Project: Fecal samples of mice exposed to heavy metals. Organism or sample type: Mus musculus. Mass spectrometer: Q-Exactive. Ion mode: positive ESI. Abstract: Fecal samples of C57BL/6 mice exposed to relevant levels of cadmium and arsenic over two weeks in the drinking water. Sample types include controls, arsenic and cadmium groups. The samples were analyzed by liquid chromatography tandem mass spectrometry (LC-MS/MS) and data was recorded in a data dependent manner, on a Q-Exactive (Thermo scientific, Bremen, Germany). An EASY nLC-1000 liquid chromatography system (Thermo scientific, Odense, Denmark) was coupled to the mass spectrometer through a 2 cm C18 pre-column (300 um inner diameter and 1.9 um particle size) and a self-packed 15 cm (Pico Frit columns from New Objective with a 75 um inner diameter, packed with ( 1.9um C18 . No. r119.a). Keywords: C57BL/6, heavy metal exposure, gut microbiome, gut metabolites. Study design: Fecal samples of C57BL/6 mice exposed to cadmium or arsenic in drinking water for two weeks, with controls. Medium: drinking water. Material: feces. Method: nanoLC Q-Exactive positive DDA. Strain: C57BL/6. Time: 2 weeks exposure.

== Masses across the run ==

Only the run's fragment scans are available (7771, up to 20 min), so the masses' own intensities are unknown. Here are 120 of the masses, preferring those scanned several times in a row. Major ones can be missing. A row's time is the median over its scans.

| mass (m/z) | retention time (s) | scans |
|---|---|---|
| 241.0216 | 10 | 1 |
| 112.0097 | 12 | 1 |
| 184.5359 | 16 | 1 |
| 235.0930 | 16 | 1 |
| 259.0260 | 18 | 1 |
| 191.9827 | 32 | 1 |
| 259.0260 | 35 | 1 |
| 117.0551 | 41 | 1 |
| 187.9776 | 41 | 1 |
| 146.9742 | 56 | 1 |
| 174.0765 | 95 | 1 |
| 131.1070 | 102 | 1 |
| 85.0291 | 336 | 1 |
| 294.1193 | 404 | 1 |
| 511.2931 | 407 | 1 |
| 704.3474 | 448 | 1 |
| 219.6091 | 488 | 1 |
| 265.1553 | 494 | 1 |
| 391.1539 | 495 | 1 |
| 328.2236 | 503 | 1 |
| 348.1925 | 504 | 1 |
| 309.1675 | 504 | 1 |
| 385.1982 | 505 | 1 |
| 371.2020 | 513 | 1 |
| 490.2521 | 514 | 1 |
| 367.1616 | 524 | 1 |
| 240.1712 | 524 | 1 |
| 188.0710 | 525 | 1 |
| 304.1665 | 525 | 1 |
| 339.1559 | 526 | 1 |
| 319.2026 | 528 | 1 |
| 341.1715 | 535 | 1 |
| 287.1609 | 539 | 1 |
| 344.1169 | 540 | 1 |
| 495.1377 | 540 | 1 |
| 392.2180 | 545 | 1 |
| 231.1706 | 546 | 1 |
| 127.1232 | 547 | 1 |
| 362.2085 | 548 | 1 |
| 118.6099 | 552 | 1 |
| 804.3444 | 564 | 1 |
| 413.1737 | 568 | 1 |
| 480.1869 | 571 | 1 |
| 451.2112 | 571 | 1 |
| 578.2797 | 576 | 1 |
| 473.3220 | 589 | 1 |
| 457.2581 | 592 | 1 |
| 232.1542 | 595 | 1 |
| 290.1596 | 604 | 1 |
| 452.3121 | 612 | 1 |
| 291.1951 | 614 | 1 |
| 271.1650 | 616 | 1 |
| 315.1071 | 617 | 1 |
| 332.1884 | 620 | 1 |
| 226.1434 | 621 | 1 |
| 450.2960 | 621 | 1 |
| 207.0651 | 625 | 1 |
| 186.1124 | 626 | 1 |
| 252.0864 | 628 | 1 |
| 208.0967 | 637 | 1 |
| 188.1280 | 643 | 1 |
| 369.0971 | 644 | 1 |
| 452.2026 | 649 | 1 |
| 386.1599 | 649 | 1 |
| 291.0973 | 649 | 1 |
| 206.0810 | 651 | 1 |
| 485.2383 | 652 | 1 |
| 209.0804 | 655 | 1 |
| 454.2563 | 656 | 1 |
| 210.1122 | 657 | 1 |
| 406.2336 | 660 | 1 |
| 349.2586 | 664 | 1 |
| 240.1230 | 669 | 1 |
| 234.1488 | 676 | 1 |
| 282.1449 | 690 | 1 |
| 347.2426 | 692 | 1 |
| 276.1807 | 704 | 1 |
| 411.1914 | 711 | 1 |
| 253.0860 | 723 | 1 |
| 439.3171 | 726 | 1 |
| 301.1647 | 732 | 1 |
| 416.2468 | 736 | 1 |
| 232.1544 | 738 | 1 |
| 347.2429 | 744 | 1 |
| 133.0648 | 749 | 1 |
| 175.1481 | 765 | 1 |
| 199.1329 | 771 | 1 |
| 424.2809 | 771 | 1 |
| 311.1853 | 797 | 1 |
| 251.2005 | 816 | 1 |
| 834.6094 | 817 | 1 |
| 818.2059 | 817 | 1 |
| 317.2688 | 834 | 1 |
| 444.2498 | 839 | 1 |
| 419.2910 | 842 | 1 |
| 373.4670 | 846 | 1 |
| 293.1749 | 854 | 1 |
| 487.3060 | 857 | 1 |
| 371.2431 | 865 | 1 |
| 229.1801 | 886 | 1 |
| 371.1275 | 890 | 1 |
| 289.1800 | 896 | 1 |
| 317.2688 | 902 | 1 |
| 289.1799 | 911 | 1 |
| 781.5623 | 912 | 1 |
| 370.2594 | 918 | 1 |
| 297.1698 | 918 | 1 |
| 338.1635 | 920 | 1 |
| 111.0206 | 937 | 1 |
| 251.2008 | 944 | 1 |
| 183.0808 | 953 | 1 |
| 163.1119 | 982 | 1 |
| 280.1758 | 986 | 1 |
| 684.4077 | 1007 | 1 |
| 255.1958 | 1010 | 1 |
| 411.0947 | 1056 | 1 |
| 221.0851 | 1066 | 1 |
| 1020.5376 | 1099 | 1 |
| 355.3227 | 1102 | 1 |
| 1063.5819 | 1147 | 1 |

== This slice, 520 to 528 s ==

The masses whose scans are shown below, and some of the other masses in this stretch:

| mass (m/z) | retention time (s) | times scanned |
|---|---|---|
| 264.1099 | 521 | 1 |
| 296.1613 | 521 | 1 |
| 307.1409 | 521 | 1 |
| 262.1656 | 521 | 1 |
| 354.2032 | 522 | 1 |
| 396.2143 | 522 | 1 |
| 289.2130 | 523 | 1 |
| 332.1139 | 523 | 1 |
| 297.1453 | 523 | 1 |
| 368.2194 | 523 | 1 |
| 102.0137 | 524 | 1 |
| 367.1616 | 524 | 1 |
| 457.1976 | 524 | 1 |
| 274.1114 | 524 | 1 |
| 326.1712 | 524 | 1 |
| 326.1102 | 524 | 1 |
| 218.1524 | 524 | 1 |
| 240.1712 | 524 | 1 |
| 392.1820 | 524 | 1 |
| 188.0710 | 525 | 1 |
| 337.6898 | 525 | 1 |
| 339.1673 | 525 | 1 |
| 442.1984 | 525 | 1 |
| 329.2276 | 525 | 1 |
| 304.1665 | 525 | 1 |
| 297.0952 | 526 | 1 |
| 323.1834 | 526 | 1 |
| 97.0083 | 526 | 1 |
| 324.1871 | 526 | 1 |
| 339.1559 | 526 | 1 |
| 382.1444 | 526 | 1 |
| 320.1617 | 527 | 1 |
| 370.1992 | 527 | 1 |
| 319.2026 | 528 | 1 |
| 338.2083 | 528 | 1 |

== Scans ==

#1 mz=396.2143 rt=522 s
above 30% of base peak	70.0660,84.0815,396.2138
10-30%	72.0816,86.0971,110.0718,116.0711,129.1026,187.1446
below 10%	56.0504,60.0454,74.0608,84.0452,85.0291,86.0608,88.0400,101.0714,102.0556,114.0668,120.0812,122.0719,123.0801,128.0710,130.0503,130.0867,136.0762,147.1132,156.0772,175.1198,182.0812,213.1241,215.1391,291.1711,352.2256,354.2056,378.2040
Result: Ion C19H30N3O6+, likely [M+H]+ of C19H29N3O6; structure open.
Peak assignments: 56.0504 = C3H6N+; 60.0454 = C2H6NO+; 70.0660 = C4H8N+; 72.0816 = C4H10N+; 74.0608 = C3H8NO+; 84.0452 = C4H6NO+; 84.0815 = C5H10N+; 85.0291 = C4H5O2+; 86.0608 = C4H8NO+; 86.0971 = C5H12N+; 88.0400 = C3H6NO2+; 101.0714 = C4H9N2O+; 102.0556 = C4H8NO2+; 110.0718 = C5H8N3+; 114.0668 = C4H8N3O+; 116.0711 = C5H10NO2+; 120.0812 = C8H10N+; 122.0719 = C6H8N3+; 123.0801 = C8H11O+; 128.0710 = C6H10NO2+; 129.1026 = C6H13N2O+; 130.0503 = C5H8NO3+; 130.0867 = C6H12NO2+; 136.0762 = C8H10NO+; 147.1132 = C6H15N2O2+; 156.0772 = C6H10N3O2+; 182.0812 = C9H12NO3+; 187.1446 = C9H19N2O2+; 213.1241 = C10H17N2O3+; 215.1391 = C10H19N2O3+; 291.1711 = C16H23N2O3+; 352.2256 = C18H30N3O4+ (CO2 lost); 378.2040 = C19H28N3O5+ (H2O lost); 396.2138 = precursor

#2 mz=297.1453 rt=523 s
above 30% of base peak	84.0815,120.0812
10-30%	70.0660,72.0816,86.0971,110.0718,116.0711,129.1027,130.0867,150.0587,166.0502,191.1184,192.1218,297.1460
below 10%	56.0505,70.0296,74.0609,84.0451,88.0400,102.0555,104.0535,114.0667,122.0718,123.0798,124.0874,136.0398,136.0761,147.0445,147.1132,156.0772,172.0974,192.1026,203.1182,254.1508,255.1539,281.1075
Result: Best ion formula, uncertain: C14H21N2O5+.
Peak assignments: 70.0660 = C4H8N+; 72.0816 = C4H10N+; 74.0609 = C3H8NO+; 84.0451 = C4H6NO+; 84.0815 = C5H10N+; 86.0971 = C5H12N+; 116.0711 = C5H10NO2+; 120.0812 = C8H10N+; 129.1027 = C6H13N2O+; 130.0867 = C6H12NO2+; 166.0502 = C8H8NO3+; 191.1184 = C11H15N2O+; 192.1026 = C11H14NO2+; 297.1460 = precursor

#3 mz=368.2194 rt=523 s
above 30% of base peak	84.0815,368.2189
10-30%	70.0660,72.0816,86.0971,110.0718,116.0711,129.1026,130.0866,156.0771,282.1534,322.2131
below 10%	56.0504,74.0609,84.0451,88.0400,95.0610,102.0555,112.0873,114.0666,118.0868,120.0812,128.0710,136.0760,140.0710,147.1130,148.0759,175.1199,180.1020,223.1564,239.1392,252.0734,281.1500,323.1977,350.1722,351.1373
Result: Best ion formula, uncertain: C18H30N3O5+.
Peak assignments: 56.0504 = C3H6N+; 70.0660 = C4H8N+; 72.0816 = C4H10N+; 74.0609 = C3H8NO+; 84.0451 = C4H6NO+; 84.0815 = C5H10N+; 86.0971 = C5H12N+; 88.0400 = C3H6NO2+; 95.0610 = C5H7N2+; 102.0555 = C4H8NO2+; 110.0718 = C5H8N3+; 112.0873 = C5H10N3+; 114.0666 = C4H8N3O+; 116.0711 = C5H10NO2+; 118.0868 = C5H12NO2+; 120.0812 = C8H10N+; 128.0710 = C6H10NO2+; 129.1026 = C6H13N2O+; 130.0866 = C6H12NO2+; 136.0760 = C8H10NO+; 140.0710 = C7H10NO2+; 147.1130 = C6H15N2O2+; 148.0759 = C9H10NO+; 156.0771 = C6H10N3O2+; 180.1020 = C10H14NO2+; 223.1564 = C13H21NO2+•; 239.1392 = C12H19N2O3+; 281.1500 = C14H21N2O4+ (C4H9NO lost); 322.2131 = C17H28N3O3+ (CH2O2 lost); 323.1977 = C17H27N2O4+ (CH3NO lost); 368.2189 = precursor

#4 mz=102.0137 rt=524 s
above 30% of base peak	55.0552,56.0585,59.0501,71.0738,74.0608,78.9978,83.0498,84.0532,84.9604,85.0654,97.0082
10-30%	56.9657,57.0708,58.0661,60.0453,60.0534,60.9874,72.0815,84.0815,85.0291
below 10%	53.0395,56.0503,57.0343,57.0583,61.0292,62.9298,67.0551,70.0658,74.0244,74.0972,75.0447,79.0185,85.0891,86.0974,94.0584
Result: By mass alone: 57.0343 C3H5O+. Formula: undetermined. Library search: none.

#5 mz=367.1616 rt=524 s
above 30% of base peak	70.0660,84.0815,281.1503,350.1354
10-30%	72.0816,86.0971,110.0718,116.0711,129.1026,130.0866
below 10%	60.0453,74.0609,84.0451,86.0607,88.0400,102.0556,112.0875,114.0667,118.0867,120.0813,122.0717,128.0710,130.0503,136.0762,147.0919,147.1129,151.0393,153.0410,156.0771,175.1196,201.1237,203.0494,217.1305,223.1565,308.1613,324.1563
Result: Best ion formula, uncertain: C16H23N4O6+.
Peak assignments: 60.0453 = C2H6NO+; 70.0660 = C4H8N+; 72.0816 = C4H10N+; 74.0609 = C3H8NO+; 84.0451 = C4H6NO+; 84.0815 = C5H10N+; 86.0971 = C5H12N+; 88.0400 = C3H6NO2+; 102.0556 = C4H8NO2+; 110.0718 = C5H8N3+; 116.0711 = C5H10NO2+; 120.0813 = C8H10N+; 129.1026 = C6H13N2O+; 130.0866 = C6H12NO2+; 147.0919 = C9H11N2+; 147.1129 = C6H15N2O2+; 151.0393 = C8H7O3+; 156.0771 = C6H10N3O2+; 175.1196 = C6H15N4O2+; 281.1503 = C14H21N2O4+ (C2H2N2O2 lost); 324.1563 = C15H22N3O5+ (HNCO lost); 350.1354 = C16H20N3O6+ (NH3 lost)

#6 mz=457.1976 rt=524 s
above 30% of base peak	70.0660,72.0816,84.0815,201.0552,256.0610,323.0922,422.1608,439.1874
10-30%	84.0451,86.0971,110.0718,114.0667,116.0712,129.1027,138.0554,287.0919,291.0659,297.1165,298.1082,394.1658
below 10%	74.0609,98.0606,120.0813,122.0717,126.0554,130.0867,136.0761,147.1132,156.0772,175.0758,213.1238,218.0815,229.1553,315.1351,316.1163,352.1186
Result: Ion C24H29N2O7+, likely [M+H]+ of C24H28N2O7; structure open.
Chance of each structure for C24H28N2O7 [M+H]+: COc1cc(C2c3cc(O)c(OC)cc3C=C(C(=O)O)C2C(=O)NCCCCN)ccc1O (in silico) (11%); something else (89%)
Peak assignments: 70.0660 = C4H8N+; 72.0816 = C4H10N+; 74.0609 = C3H8NO+; 84.0451 = C4H6NO+; 84.0815 = C5H10N+; 86.0971 = C5H12N+; 98.0606 = C5H8NO+; 116.0712 = C5H10NO2+; 120.0813 = C8H10N+; 126.0554 = C6H8NO2+; 129.1027 = C6H13N2O+; 130.0867 = C6H12NO2+; 136.0761 = C8H10NO+; 138.0554 = C7H8NO2+; 147.1132 = C6H15N2O2+; 175.0758 = C11H11O2+; 201.0552 = C12H9O3+; 213.1238 = C10H17N2O3+; 218.0815 = C12H12NO3+; 229.1553 = C11H21N2O3+; 256.0610 = C14H10NO4+; 287.0919 = C16H15O5+; 297.1165 = C21H15NO+•; 298.1082 = C17H16NO4+; 315.1351 = C17H19N2O4+; 323.0922 = C19H15O5+; 352.1186 = C20H18NO5+; 394.1658 = C23H24NO5+ (CH5NO2 lost); 422.1608 = C24H24NO6+ (H2O + NH3 lost); 439.1874 = C24H27N2O6+ (H2O lost)

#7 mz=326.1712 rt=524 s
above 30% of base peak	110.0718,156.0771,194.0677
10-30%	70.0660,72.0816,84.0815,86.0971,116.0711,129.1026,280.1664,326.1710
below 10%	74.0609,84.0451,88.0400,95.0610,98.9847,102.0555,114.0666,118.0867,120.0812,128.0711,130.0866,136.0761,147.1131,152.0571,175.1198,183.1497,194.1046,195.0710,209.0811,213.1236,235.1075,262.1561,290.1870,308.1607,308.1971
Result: Ion C15H24N3O5+, likely [M+H]+ of C15H23N3O5; structure open.
Chance of each structure for C15H23N3O5 [M+H]+: O=C(O)CCCCCCCC(=O)NC(Cc1cnc[nH]1)C(=O)O (in silico) (19%); something else (81%)
Peak assignments: 70.0660 = C4H8N+; 72.0816 = C4H10N+; 84.0451 = C4H6NO+; 84.0815 = C5H10N+; 86.0971 = C5H12N+; 110.0718 = C5H8N3+; 116.0711 = C5H10NO2+; 118.0867 = C5H12NO2+; 120.0812 = C8H10N+; 129.1026 = C6H13N2O+; 130.0866 = C6H12NO2+; 156.0771 = C6H10N3O2+; 209.0811 = C11H13O4+; 280.1664 = C14H22N3O3+ (CH2O2 lost); 326.1710 = precursor

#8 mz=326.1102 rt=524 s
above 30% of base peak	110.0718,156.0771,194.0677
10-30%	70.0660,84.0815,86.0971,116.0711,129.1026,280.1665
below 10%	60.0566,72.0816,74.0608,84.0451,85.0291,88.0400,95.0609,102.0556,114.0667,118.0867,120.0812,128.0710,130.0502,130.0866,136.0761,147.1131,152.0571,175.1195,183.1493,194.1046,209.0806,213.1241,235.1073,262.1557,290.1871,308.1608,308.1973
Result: Mass differences fit C5H8O4 to 194.0677. Formula candidates: C12H16N5O6+, score 0.56. Top candidate: [M+H]+ of C12H15N5O6. Under C12H16N5O6+: assigned product ions: 156.0771 C6H10N3O2+, 130.0866 C6H12NO2+, 129.1026 C6H13N2O+, 120.0812 C8H10N+, 118.0867 C5H12NO2+, 116.0711 C5H10NO2+, 110.0718 C5H8N3+, 86.0971 C5H12N+, 84.0815 C5H10N+, 84.0451 C4H6NO+, 72.0816 C4H10N+, 70.0660 C4H8N+. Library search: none.

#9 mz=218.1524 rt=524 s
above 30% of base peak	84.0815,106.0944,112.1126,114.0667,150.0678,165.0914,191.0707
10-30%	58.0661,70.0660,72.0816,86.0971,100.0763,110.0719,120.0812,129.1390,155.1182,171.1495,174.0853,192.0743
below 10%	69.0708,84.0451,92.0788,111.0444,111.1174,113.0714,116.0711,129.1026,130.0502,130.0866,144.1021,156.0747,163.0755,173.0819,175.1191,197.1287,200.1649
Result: By mass alone: 116.0711 C5H10NO2+, 112.1126 C7H14N+, 111.1174 C8H15+, 100.0763 C5H10NO+, 86.0971 C5H12N+, 84.0815 C5H10N+, 72.0816 C4H10N+, 70.0660 C4H8N+, 69.0708 C5H9+, 58.0661 C3H8N+. Commonly read as 84.0815 (lysine or pipecolate immonium), 70.0660 (proline immonium), though other structures fit. Formula: undetermined. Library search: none.

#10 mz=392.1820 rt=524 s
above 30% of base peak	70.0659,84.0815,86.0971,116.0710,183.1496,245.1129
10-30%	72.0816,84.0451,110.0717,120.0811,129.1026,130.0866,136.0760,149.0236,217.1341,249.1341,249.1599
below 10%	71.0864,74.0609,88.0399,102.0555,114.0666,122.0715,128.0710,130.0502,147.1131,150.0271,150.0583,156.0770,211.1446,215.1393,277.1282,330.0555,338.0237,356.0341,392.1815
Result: Ion C19H26N3O6+, likely [M+H]+ of C19H25N3O6; structure open.
Chance of each structure for C19H25N3O6 [M+H]+: Pro-Phe-Glu, O=C(O)CCC(NC(=O)C(Cc1ccccc1)NC(=O)C1CCCN1)C(=O)O (9%); Pro-Glu-Phe, O=C(O)CCC(NC(=O)C1CCCN1)C(=O)NC(Cc1ccccc1)C(=O)O (9%); COC(=O)C(CC(=O)O)NC(=O)C1CCCN1C(=O)C(N)Cc1ccccc1 (in silico) (3%); something else (79%)
Peak assignments: 70.0659 = C4H8N+; 71.0864 = C5H11+; 72.0816 = C4H10N+; 74.0609 = C3H8NO+; 84.0451 = C4H6NO+; 84.0815 = C5H10N+; 86.0971 = C5H12N+; 88.0399 = C3H6NO2+; 102.0555 = C4H8NO2+; 110.0717 = C5H8N3+; 114.0666 = C4H8N3O+; 116.0710 = C5H10NO2+; 120.0811 = C8H10N+; 122.0715 = C6H8N3+; 128.0710 = C6H10NO2+; 129.1026 = C6H13N2O+; 130.0502 = C5H8NO3+; 130.0866 = C6H12NO2+; 136.0760 = C8H10NO+; 147.1131 = C6H15N2O2+; 149.0236 = C8H5O3+; 156.0770 = C6H10N3O2+; 183.1496 = C10H19N2O+; 211.1446 = C11H19N2O2+; 215.1393 = C10H19N2O3+; 217.1341 = C13H17N2O+; 245.1129 = C10H17N2O5+; 249.1341 = C11H21O6+; 249.1599 = C14H21N2O2+; 392.1815 = precursor

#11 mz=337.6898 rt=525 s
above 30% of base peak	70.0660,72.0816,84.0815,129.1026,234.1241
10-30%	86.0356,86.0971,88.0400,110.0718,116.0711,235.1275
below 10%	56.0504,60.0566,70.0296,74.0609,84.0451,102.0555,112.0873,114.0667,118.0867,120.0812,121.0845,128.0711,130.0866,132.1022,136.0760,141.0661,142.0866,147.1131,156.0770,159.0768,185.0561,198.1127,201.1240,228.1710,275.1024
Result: By mass alone: 120.0812 C8H10N+, 118.0867 C5H12NO2+, 116.0711 C5H10NO2+, 88.0400 C3H6NO2+, 86.0971 C5H12N+, 84.0815 C5H10N+, 84.0451 C4H6NO+, 72.0816 C4H10N+, 70.0660 C4H8N+. Commonly read as 86.0971 (leucine or isoleucine immonium), 84.0815 (lysine or pipecolate immonium), 70.0660 (proline immonium), though other structures fit. Formula: undetermined. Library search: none.

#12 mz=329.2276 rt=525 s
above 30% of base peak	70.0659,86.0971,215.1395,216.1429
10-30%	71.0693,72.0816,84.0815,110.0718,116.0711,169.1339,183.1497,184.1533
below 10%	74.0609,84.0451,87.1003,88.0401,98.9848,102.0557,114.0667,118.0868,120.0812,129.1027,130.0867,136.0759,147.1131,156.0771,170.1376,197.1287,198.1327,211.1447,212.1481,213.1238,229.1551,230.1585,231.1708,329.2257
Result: By mass alone: 120.0812 C8H10N+, 116.0711 C5H10NO2+, 86.0971 C5H12N+, 84.0815 C5H10N+, 84.0451 C4H6NO+, 72.0816 C4H10N+, 70.0659 C4H8N+. Commonly read as 86.0971 (leucine or isoleucine immonium), 84.0815 (lysine or pipecolate immonium), 70.0659 (proline immonium), though other structures fit. Formula: undetermined. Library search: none.

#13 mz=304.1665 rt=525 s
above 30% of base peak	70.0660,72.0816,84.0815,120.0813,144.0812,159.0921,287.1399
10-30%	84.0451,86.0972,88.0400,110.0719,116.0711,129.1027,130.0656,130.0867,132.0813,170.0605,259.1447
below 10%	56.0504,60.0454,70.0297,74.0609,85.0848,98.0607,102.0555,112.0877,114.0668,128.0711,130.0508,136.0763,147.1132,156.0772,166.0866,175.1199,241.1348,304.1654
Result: [M+H]+ of C16H21N3O3; a weak lead is tryptophylvaline, CC(C)C(NC(=O)C(N)Cc1c[nH]c2ccccc12)C(=O)O or something close to it. Class: Carboxylic acids and derivatives.
Peak assignments: 56.0504 = C3H6N+; 70.0297 = C3H4NO+; 70.0660 = C4H8N+; 72.0816 = C4H10N+; 74.0609 = C3H8NO+; 84.0451 = C4H6NO+; 84.0815 = C5H10N+; 86.0972 = C5H12N+; 88.0400 = C3H6NO2+; 102.0555 = C4H8NO2+; 110.0719 = C5H8N3+; 112.0877 = C5H10N3+; 114.0668 = C4H8N3O+; 116.0711 = C5H10NO2+; 120.0813 = C8H10N+; 128.0711 = C6H10NO2+; 129.1027 = C6H13N2O+; 130.0656 = C9H8N+; 130.0867 = C6H12NO2+; 132.0813 = C9H10N+; 136.0763 = C8H10NO+; 144.0812 = C10H10N+; 147.1132 = C6H15N2O2+; 156.0772 = C6H10N3O2+; 159.0921 = C10H11N2+; 166.0866 = C9H12NO2+; 170.0605 = C11H8NO+; 241.1348 = C15H17N2O+ (CH5NO2 lost); 259.1447 = C15H19N2O2+ (CH3NO lost); 287.1399 = C16H19N2O3+ (NH3 lost); 304.1654 = precursor

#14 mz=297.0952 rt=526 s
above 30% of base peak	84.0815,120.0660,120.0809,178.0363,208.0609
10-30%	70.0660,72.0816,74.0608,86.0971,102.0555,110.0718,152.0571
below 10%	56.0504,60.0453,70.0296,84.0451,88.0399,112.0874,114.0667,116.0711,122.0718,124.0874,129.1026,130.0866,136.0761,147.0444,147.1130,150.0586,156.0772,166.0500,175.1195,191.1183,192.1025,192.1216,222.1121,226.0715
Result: By mass alone: 156.0772 C6H10N3O2+, 120.0809 C8H10N+, 120.0660 C4H10NO3+, 116.0711 C5H10NO2+, 102.0555 C4H8NO2+, 86.0971 C5H12N+, 84.0815 C5H10N+, 84.0451 C4H6NO+, 74.0608 C3H8NO+, 72.0816 C4H10N+, 70.0660 C4H8N+, 56.0504 C3H6N+. Commonly read as 120.0809 (phenylalanine immonium), 86.0971 (leucine or isoleucine immonium), 84.0815 (lysine or pipecolate immonium), though other structures fit. Formula candidates: C10H13N6O5+, score 0.11. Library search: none.

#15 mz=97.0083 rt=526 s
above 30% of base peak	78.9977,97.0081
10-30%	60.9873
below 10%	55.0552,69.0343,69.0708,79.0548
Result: Mass differences fit H2O to 78.9977, 2 H2O to 60.9873. Formula: undetermined. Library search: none.

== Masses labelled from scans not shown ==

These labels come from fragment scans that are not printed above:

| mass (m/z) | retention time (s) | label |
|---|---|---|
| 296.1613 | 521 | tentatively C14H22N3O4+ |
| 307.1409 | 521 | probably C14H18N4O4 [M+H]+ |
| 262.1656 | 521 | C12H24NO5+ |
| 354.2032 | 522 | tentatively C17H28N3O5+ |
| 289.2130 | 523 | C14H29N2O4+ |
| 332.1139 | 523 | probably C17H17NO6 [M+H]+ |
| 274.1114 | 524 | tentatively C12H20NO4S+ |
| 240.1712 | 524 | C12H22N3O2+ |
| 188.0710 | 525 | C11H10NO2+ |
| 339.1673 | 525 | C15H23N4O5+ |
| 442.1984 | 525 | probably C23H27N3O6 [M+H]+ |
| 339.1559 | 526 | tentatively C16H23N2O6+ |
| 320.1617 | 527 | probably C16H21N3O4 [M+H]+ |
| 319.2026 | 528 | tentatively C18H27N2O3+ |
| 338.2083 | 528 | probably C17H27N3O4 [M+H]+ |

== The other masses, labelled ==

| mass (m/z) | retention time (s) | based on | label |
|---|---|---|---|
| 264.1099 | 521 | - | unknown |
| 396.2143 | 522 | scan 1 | probably C19H29N3O6 [M+H]+ |
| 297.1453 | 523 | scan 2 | tentatively C14H21N2O5+ |
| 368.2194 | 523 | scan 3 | tentatively C18H30N3O5+ |
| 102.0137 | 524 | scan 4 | unknown |
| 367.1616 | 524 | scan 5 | tentatively C16H23N4O6+ |
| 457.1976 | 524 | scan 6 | probably C24H28N2O7 [M+H]+ |
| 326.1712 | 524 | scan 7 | probably C15H23N3O5 [M+H]+ |
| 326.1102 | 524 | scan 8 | unknown |
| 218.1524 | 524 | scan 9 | unknown |
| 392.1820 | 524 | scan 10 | probably C19H25N3O6 [M+H]+ |
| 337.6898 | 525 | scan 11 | unknown |
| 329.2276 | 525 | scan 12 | unknown |
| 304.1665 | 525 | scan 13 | tentatively tryptophylvaline or an isomer, C16H21N3O3 [M+H]+ |
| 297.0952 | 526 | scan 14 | unknown |
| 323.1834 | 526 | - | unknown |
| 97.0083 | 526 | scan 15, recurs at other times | unknown (perhaps background, or a peak's tail) |
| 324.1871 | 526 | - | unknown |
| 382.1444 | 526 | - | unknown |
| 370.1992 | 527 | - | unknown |